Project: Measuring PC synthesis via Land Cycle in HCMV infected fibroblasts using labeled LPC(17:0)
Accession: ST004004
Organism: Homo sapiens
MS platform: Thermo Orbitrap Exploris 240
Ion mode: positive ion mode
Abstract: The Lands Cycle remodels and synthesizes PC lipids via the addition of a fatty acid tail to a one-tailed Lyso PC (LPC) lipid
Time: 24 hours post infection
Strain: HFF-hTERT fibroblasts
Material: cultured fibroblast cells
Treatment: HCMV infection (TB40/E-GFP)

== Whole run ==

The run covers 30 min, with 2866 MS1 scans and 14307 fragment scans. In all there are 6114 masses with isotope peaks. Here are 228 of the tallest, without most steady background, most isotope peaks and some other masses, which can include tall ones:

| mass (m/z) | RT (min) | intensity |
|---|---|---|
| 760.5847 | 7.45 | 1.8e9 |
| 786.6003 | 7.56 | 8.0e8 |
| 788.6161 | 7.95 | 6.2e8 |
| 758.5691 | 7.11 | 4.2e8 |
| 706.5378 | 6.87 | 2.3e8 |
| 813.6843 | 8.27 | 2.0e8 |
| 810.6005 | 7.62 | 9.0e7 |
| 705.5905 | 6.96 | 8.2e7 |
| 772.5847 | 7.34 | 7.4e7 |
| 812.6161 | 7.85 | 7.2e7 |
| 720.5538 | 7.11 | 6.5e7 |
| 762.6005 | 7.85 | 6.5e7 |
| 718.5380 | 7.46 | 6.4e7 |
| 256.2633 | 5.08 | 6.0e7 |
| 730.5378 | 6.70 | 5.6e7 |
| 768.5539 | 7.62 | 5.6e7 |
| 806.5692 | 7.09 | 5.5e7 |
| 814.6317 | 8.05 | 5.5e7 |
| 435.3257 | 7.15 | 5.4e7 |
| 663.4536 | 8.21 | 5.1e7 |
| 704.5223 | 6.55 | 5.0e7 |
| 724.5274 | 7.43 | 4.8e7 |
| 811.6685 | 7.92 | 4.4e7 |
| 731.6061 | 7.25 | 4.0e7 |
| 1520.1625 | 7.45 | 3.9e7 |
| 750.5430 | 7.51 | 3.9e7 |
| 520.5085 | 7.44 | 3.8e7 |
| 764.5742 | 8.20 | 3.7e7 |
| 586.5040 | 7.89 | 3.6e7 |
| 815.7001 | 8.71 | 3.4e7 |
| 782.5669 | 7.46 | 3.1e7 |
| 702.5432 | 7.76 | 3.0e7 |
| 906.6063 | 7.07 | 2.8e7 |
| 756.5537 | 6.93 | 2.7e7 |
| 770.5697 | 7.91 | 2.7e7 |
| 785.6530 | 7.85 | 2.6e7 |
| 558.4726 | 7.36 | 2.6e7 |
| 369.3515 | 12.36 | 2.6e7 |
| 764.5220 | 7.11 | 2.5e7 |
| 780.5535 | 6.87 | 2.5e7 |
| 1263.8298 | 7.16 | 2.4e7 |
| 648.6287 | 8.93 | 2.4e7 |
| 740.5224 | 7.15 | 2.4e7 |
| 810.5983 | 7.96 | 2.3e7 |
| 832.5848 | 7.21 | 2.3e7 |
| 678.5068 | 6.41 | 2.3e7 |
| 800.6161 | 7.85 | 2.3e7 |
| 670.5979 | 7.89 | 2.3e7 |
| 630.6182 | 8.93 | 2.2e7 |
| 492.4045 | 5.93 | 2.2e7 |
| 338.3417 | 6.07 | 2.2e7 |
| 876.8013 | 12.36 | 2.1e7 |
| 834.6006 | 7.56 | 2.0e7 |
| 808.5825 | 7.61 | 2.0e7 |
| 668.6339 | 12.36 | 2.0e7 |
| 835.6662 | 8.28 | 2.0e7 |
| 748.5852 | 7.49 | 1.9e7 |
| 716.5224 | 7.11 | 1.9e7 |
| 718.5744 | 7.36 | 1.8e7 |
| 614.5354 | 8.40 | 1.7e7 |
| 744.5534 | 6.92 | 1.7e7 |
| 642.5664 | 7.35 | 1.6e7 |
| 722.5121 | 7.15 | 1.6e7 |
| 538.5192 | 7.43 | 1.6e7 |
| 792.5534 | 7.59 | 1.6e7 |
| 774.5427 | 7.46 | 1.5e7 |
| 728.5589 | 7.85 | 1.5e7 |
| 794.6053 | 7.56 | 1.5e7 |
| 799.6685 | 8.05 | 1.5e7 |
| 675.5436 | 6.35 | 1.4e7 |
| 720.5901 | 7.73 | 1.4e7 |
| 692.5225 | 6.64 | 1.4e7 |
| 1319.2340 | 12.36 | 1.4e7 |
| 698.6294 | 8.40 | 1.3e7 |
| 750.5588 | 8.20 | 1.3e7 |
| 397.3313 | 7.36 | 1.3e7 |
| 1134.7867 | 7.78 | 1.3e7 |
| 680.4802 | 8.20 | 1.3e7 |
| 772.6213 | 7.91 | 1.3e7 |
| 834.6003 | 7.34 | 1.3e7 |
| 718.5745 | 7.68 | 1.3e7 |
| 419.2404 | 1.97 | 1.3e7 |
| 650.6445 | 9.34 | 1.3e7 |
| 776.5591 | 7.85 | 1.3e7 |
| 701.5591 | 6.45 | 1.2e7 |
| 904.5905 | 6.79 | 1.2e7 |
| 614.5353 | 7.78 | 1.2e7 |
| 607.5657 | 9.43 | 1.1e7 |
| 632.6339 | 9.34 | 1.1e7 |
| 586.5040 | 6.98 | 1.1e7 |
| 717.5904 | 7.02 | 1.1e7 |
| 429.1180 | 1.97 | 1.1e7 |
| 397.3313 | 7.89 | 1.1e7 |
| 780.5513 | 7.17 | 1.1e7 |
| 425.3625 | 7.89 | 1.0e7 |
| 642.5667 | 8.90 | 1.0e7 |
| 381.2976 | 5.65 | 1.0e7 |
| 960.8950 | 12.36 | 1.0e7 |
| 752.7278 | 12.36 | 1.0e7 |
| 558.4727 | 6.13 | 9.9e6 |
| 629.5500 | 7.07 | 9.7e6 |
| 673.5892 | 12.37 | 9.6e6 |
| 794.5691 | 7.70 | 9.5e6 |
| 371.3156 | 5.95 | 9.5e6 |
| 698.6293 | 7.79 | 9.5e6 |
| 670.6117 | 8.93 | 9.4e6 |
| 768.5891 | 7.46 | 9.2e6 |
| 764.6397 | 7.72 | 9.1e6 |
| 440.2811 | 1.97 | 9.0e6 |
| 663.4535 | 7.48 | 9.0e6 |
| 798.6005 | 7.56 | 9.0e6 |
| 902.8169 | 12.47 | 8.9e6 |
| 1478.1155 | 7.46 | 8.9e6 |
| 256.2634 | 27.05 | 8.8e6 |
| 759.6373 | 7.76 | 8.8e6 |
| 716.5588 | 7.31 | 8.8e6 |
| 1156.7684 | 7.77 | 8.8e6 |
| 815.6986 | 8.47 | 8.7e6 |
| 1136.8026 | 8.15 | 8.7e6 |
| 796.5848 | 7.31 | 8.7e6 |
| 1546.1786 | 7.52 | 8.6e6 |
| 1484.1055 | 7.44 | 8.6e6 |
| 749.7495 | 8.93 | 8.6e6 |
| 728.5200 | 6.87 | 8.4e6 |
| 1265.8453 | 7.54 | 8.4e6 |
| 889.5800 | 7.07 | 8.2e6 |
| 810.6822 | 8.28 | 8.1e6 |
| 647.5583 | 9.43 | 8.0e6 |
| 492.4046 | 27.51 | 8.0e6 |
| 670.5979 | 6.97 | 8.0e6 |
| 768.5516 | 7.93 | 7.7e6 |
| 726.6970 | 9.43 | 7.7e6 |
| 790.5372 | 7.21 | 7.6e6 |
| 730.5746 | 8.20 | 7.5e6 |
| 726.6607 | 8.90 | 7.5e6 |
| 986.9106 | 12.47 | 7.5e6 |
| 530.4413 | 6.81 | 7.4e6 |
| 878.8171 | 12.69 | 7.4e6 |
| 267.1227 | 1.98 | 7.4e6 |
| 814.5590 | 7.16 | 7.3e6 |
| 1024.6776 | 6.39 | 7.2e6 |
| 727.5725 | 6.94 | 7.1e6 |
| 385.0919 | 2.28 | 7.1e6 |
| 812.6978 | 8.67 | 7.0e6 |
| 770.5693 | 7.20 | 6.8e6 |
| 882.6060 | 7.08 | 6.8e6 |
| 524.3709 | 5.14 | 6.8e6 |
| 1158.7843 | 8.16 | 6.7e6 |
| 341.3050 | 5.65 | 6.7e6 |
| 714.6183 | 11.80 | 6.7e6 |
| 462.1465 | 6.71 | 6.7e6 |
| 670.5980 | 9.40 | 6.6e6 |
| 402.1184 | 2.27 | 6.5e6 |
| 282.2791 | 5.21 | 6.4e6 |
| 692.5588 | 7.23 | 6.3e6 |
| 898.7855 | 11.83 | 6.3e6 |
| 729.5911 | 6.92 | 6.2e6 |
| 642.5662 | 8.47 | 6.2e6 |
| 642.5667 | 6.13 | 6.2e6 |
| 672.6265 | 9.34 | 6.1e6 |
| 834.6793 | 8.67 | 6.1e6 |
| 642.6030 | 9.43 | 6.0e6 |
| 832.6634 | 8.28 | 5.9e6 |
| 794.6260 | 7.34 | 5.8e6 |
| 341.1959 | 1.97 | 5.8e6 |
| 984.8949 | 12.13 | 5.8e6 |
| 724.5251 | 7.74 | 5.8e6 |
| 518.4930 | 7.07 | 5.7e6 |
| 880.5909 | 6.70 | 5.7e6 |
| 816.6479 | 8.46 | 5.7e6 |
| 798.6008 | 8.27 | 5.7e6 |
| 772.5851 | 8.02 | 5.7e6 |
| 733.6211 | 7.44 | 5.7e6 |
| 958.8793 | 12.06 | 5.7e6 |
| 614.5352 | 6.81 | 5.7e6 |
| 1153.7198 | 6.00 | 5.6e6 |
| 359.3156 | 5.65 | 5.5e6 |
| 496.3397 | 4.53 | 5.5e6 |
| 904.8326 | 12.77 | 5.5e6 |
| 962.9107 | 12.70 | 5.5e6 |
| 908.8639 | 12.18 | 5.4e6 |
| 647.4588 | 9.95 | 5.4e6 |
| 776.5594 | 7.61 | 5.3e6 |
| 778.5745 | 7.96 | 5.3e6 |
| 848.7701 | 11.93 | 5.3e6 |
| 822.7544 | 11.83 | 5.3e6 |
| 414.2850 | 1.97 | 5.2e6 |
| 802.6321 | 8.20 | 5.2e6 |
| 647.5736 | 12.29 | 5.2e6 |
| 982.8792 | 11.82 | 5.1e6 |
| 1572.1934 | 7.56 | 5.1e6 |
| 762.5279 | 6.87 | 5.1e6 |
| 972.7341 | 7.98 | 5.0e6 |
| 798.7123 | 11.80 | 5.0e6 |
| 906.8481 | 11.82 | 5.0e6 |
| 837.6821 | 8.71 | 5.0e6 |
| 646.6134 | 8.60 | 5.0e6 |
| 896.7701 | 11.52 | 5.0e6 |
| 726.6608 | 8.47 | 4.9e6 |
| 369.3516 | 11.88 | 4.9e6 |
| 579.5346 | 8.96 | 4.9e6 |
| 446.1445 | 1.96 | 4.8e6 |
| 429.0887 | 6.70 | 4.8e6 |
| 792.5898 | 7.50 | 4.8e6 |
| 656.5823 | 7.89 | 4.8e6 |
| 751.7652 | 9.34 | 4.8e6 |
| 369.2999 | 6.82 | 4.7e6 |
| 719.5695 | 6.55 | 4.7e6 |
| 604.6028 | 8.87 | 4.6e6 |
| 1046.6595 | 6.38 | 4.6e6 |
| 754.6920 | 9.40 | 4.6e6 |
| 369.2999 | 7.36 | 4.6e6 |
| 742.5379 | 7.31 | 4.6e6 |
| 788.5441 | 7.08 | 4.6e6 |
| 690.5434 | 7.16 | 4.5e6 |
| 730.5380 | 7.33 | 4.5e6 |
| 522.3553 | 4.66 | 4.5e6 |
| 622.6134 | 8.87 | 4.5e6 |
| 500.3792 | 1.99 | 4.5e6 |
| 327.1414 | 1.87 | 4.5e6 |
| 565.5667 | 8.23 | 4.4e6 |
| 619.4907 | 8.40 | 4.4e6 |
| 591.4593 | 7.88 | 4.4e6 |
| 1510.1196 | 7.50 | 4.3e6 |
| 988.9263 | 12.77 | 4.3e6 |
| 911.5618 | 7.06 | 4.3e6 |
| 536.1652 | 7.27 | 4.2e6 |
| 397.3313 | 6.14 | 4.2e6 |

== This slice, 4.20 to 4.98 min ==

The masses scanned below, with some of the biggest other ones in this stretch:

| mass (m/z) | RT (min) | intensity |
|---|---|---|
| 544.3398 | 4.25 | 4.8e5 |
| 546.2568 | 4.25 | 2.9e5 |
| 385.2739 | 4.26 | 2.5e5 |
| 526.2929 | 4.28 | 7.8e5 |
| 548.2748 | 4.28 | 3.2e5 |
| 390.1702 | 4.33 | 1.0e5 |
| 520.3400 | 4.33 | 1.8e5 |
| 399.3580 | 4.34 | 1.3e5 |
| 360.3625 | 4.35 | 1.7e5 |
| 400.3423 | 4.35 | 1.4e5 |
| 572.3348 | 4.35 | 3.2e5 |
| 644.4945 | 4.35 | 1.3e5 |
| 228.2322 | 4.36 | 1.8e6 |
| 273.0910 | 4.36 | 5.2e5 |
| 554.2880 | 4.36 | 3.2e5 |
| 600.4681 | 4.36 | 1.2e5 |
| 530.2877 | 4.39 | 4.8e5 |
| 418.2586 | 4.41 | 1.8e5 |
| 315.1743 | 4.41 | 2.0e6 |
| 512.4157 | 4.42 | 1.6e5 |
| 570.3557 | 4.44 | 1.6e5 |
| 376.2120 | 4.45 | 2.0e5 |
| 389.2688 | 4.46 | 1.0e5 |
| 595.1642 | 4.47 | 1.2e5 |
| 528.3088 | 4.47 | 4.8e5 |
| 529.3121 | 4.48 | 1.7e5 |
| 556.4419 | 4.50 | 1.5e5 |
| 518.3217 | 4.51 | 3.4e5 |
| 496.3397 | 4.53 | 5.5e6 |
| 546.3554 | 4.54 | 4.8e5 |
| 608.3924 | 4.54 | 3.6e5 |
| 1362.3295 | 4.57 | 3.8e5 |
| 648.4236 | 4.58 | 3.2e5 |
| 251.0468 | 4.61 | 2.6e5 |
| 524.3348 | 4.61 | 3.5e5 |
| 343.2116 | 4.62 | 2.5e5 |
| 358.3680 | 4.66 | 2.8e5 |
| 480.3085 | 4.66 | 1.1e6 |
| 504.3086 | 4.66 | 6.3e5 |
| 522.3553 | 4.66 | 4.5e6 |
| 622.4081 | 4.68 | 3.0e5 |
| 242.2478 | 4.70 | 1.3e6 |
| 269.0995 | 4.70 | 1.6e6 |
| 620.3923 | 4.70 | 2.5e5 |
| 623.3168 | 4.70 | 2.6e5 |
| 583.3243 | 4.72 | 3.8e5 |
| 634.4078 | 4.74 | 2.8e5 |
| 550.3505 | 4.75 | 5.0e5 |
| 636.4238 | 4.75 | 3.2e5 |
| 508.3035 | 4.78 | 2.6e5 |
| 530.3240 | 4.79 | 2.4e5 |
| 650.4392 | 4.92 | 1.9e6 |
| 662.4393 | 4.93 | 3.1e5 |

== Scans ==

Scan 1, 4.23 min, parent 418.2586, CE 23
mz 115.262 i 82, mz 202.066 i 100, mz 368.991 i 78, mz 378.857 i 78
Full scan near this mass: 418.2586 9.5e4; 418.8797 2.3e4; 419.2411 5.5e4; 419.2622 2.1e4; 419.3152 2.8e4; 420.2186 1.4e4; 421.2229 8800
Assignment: Tentative composition C24H36NO5+. Some main peaks are unassigned, so the spectrum may be mixed.

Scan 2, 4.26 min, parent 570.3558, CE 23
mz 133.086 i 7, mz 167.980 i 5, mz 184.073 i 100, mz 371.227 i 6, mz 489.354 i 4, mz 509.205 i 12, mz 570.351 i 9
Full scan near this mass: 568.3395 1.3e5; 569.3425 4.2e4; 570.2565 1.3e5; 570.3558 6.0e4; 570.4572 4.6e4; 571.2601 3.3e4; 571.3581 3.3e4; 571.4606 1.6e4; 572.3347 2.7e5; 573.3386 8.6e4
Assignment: C30H53NO7P+; most likely C30H52NO7P as [M+H]+. No structure assigned. (p = 0.82) Likely class: Glycerophospholipids. The spectrum may be mixed.
Fragment ions: 570.351: C30H53NO7P+ precursor; 184.073: C5H15NO4P+

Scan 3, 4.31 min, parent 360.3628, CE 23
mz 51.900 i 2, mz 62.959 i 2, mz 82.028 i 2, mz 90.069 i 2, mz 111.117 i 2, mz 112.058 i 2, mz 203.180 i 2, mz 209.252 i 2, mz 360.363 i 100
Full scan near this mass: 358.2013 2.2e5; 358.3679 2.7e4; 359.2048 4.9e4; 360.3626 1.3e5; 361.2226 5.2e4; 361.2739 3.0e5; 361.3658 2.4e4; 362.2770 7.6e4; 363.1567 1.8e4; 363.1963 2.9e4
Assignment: Tentative composition C25H46N+.

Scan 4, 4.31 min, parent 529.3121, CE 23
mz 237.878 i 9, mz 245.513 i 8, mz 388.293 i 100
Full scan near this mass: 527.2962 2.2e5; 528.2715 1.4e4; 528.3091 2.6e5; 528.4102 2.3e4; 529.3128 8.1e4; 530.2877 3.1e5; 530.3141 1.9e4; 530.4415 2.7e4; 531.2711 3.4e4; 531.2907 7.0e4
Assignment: Tentative composition C27H47NO7P+. What was isolated is the M+1 isotope of that ion.

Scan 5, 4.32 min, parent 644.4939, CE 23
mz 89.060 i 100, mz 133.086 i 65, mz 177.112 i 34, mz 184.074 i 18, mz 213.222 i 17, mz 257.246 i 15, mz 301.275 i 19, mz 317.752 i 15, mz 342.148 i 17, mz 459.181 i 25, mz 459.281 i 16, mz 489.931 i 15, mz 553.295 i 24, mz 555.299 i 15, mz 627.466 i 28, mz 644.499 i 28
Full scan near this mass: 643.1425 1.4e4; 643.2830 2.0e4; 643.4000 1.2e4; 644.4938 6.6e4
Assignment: Likely CCCCCCCCCCCCOCCOCCOCCOCCOCCOCCOCCOCCOCCOCCO or a close isomer (C32H66O11, [M+NH4]+). (p = 0.70).
Fragment ions: 644.499: C32H70NO11+ precursor; 627.466: C32H67O11+ loss of NH3; 459.281: C20H43O11+; 301.275: C21H35N+•; 177.112: C8H17O4+; 133.086: C6H13O3+; 89.060: C4H9O2+

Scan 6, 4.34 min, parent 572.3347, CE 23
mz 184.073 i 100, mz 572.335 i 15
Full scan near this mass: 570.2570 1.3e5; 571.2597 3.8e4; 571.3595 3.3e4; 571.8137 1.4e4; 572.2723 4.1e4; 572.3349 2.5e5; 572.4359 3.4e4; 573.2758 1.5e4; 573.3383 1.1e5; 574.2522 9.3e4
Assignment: Tentative composition C29H51NO8P+. This scan alone may not settle the call. (p = 0.71).
Fragment ions: 572.335: C29H51NO8P+ precursor; 184.073: C5H15NO4P+

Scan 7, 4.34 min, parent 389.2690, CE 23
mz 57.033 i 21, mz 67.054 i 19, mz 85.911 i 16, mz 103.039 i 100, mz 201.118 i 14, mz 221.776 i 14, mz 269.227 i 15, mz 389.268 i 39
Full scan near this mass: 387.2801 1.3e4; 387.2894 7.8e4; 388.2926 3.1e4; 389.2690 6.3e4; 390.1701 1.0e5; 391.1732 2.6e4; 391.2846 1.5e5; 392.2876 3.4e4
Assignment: Tentative composition C24H37O4+. (p = 0.71).
Ranked candidates for C24H36O4 [M+H]+: CC(=O)OCC1=CC2(C)CCC3C(CCC4CC(OC(C)=O)CCC43C)C2C1 (0.11); CC(=O)OCC1(C)CCCC2(C)C1CC(OC(C)=O)C13C=C(C)C(CCC21)C3 (0.03); C=C1CC2(C)C(OC(C)=O)CCC2C2CCC3CC(OC(C)=O)CCC3(C)C12 (0.03); other (0.83)
Fragment ions: 389.268: C24H37O4+ precursor; 269.227: C20H29+; 103.039: C4H7O3+; 67.054: C5H7+; 57.033: C3H5O+

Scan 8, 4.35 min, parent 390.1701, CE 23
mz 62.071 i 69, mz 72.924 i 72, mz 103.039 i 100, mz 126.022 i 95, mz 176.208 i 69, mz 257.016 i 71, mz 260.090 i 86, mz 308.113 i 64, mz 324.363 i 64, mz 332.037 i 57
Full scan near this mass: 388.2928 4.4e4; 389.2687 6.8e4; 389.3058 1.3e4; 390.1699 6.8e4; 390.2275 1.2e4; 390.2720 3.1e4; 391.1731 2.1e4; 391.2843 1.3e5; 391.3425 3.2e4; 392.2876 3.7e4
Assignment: Tentative composition C24H24NO4+. Another ion of the same compound would help confirm this. Some main peaks are unassigned, so the spectrum may be mixed.

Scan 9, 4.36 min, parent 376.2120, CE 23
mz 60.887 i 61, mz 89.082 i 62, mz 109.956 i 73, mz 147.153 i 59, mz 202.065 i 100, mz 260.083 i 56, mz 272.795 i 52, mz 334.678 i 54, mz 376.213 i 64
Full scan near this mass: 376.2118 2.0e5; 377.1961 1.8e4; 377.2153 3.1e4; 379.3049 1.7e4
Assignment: Tentative composition C21H30NO5+. Another ion of the same compound would help confirm this. Some main peaks are unassigned, so the spectrum may be mixed.

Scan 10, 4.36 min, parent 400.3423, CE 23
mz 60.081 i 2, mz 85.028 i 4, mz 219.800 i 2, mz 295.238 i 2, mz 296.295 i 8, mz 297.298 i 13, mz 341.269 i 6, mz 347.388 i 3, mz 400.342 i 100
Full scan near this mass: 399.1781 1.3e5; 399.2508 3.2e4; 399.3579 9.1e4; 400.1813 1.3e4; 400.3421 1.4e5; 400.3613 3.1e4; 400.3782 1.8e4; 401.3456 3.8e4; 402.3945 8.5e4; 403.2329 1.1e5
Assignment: The ion is C23H46NO4+. (p = 0.99). Likely class: Fatty Acyls.
Fragment ions: 400.342: C23H46NO4+ precursor; 341.269: C20H37O4+ loss of C3H9N; 296.295: C19H38NO+; 85.028: C4H5O2+; 60.081: C3H10N+

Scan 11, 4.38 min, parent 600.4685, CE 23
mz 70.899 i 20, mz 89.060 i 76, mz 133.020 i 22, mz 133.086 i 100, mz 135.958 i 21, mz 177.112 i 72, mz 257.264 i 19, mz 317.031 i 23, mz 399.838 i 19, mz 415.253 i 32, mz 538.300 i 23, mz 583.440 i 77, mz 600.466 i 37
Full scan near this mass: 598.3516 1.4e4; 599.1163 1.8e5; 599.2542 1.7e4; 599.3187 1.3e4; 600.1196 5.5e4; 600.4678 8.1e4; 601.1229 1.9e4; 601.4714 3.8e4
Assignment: Likely Polidocanol, CCCCCCCCCCCCOCCOCCOCCOCCOCCOCCOCCOCCOCCO or a close isomer (C30H62O10, [M+NH4]+). (p = 0.76). Likely class: Organooxygen compounds.
Fragment ions: 600.466: C30H66NO10+ precursor; 583.440: C30H63O10+ loss of NH3; 415.253: C18H39O10+; 177.112: C8H17O4+; 133.086: C6H13O3+; 89.060: C4H9O2+

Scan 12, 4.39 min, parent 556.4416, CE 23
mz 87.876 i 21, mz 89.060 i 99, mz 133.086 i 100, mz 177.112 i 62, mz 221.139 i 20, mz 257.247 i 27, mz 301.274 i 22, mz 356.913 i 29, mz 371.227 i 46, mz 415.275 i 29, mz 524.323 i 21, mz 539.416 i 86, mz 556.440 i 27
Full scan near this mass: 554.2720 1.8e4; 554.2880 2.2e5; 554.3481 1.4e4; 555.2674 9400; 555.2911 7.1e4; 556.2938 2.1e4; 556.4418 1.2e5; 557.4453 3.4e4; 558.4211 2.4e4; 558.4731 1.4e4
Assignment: Tentatively Octaethylene glycol monododecyl ether, CCCCCCCCCCCCOCCOCCOCCOCCOCCOCCOCCOCCO or a related isomer (C28H58O9, [M+NH4]+). (p = 0.59). Likely class: Organooxygen compounds.
Fragment ions: 556.440: C28H62NO9+ precursor; 539.416: C28H59O9+ loss of NH3; 371.227: C16H35O9+; 301.274: C18H37O3+; 257.247: C16H33O2+; 221.139: C10H21O5+; 177.112: C8H17O4+; 133.086: C6H13O3+; 89.060: C4H9O2+

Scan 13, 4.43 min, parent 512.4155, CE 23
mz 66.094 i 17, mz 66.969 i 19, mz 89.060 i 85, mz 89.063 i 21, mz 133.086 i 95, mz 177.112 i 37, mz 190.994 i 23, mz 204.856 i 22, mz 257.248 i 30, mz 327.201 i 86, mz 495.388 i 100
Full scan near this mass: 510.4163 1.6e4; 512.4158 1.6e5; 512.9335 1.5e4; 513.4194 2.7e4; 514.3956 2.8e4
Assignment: C26H58NO8+; most likely C26H54O8 as [M+NH4]+. No structure assigned. (p = 0.92). Likely class: Organooxygen compounds.
Ranked candidates for C26H54O8 [M+NH4]+: Dodecylheptaglycol, CCCCCCCCCCCCOCCOCCOCCOCCOCCOCCOCCO (0.18); CCCCCCCCCCC(C)OCCOCCOCCOCCOCCOCCOCCO (in silico) (0.07); CCCCCCCC(CCCC)OCCOCCOCCOCCOCCOCCOCCO (0.06); other (0.69)
Fragment ions: 495.388: C26H55O8+ loss of NH3; 327.201: C14H31O8+; 257.248: C16H33O2+; 177.112: C8H17O4+; 133.086: C6H13O3+; 89.060: C4H9O2+

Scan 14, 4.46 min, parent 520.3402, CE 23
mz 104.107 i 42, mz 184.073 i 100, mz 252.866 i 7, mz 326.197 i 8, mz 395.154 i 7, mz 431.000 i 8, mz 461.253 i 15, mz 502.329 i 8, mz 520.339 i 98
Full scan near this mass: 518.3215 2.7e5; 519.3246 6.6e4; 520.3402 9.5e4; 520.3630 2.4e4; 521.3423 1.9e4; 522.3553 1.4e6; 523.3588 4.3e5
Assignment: Fragments are those of a lysophosphatidylcholine. Mass fits LPC 18:2, C26H50NO7P, as [M+H]+.
Fragment ions: 520.339: C26H51NO7P+ precursor; 502.329: C26H49NO6P+ loss of H2O; 184.073: C5H15NO4P+; 104.107: C5H14NO+

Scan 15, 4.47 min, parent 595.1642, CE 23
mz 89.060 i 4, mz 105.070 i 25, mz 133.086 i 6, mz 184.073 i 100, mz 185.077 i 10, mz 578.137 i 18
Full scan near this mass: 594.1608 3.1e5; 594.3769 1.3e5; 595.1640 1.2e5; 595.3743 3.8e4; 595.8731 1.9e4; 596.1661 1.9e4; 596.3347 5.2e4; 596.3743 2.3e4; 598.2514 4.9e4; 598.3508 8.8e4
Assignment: Precursor loses NH3 to 578.137. Ranked ion formulas (unconfirmed): C26H28N4NaO11+, score 0.09. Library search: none.

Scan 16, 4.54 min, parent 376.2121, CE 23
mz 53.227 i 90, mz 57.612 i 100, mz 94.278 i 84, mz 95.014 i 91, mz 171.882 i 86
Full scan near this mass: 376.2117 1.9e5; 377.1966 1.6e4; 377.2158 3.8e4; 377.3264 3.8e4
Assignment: Tentative composition C21H30NO5+. This scan alone may not settle the call.

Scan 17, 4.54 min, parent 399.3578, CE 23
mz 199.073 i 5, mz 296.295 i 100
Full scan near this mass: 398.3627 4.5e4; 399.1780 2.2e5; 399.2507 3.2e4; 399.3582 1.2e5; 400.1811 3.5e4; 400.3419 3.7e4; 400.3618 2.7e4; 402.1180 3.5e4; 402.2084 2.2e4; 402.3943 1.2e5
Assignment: Tentatively pendecamaine, CCCCCCCCCCCCCCCC(=O)NCCC[N+](C)(C)CC(=O)[O-] or a related isomer (C23H46N2O3, [M+H]+). (p = 0.57) Likely class: Carboxylic acids and derivatives. The spectrum may be mixed.
Fragment ions: 296.295: C19H38NO+

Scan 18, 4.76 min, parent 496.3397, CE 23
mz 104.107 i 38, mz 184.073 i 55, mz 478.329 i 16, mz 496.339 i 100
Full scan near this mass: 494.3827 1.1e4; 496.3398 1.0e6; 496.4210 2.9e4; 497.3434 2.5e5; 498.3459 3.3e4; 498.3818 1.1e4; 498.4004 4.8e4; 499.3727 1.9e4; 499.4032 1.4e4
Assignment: Level 3: LPC 16:0 | C24H50NO7P | [M+H]+.
Fragment ions: 496.339: C24H51NO7P+ precursor; 478.329: C24H49NO6P+ loss of H2O; 184.073: C5H15NO4P+; 104.107: C5H14NO+

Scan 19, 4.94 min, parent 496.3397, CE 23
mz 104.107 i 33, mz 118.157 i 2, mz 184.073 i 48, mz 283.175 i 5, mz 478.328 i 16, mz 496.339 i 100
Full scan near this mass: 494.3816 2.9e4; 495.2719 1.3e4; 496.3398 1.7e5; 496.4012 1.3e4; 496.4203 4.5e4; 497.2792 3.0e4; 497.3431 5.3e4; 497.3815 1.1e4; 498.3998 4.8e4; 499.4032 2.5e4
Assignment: Lipid: LPC 16:0 (C24H50NO7P, [M+H]+). The spectrum gives chain length, not branching or attachment site.
Fragment ions: 496.339: C24H51NO7P+ precursor; 478.328: C24H49NO6P+ loss of H2O; 184.073: C5H15NO4P+; 104.107: C5H14NO+

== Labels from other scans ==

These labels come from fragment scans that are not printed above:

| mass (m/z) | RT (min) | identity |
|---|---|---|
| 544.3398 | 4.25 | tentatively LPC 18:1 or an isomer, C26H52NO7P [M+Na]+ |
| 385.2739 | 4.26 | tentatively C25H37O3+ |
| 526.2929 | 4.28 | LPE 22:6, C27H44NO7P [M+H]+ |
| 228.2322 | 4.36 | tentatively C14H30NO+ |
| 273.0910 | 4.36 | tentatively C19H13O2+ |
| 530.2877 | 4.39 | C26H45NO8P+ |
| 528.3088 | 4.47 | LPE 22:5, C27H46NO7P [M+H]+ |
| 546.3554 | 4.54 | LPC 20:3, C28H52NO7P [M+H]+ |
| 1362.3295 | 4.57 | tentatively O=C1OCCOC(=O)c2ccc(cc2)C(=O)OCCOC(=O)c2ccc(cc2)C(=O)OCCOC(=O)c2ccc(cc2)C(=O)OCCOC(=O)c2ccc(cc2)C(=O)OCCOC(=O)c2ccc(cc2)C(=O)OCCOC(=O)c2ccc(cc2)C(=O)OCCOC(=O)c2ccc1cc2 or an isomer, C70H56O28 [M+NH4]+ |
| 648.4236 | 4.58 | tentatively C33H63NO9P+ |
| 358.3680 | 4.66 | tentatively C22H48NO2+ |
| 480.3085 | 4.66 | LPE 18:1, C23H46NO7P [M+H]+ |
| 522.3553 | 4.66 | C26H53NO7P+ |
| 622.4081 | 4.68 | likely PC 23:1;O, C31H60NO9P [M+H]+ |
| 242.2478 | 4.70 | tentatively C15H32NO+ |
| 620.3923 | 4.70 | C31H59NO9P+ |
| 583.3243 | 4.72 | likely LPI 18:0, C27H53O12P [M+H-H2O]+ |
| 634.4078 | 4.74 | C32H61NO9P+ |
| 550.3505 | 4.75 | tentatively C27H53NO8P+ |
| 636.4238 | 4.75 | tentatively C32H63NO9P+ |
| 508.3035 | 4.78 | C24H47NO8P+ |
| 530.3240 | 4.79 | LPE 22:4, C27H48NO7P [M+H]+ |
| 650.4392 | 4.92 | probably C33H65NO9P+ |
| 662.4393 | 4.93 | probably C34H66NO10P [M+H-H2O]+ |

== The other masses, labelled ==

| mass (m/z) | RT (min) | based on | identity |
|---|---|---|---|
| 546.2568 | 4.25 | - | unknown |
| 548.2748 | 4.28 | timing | probably [M+Na]+ of the molecule that gives 526.2929 (LPE 22:6) |
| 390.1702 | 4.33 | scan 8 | tentatively C24H24NO4+ (the spectrum may be mixed) |
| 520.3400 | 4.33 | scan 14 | LPC 18:2, C26H50NO7P [M+H]+ |
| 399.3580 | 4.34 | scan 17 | tentatively pendecamaine or an isomer, C23H46N2O3 [M+H]+ (the spectrum may be mixed), usually a lab contaminant |
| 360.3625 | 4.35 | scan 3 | tentatively C25H46N+ |
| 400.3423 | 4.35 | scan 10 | C23H46NO4+ |
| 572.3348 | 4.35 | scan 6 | tentatively C29H51NO8P+ |
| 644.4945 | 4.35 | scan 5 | likely CCCCCCCCCCCCOCCOCCOCCOCCOCCOCCOCCOCCOCCOCCO or an isomer, C32H66O11 [M+NH4]+, usually a lab contaminant |
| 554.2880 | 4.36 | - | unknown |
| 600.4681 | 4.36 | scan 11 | likely Polidocanol or an isomer, C30H62O10 [M+NH4]+, usually a lab contaminant |
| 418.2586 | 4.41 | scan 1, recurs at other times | tentatively C24H36NO5+ (the spectrum may be mixed) (perhaps background, or a peak's tail) |
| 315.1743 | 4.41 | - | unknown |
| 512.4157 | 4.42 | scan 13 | probably C26H54O8 [M+NH4]+ |
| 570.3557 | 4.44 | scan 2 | probably C30H52NO7P [M+H]+ (the spectrum may be mixed) |
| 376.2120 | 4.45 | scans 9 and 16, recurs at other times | tentatively C21H30NO5+ (the spectrum may be mixed) (perhaps background, or a peak's tail) |
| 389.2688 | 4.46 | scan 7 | tentatively C24H37O4+ |
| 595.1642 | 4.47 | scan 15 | unknown |
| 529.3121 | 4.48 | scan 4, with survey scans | probably an isotope peak of 528.3088 |
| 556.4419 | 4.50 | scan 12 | tentatively Octaethylene glycol monododecyl ether or an isomer, C28H58O9 [M+NH4]+, usually a lab contaminant |
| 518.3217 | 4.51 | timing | probably [M+Na]+ of the molecule that gives 496.3397 (LPC 16:0) |
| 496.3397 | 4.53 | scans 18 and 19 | LPC 16:0, C24H50NO7P [M+H]+ |
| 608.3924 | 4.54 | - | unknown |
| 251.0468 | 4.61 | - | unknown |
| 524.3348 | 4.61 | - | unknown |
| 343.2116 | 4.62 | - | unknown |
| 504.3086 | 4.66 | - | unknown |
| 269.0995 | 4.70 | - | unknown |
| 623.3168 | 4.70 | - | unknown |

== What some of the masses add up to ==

- At 4.28 min, 2 masses probably come from one molecule, LPE 22:6 (C27H44NO7P): 526.2929 [M+H]+ and 548.2748 [M+Na]+.
- At 4.53 min, 2 masses probably come from one molecule, LPC 16:0 (C24H50NO7P): 496.3397 [M+H]+ and 518.3217 [M+Na]+.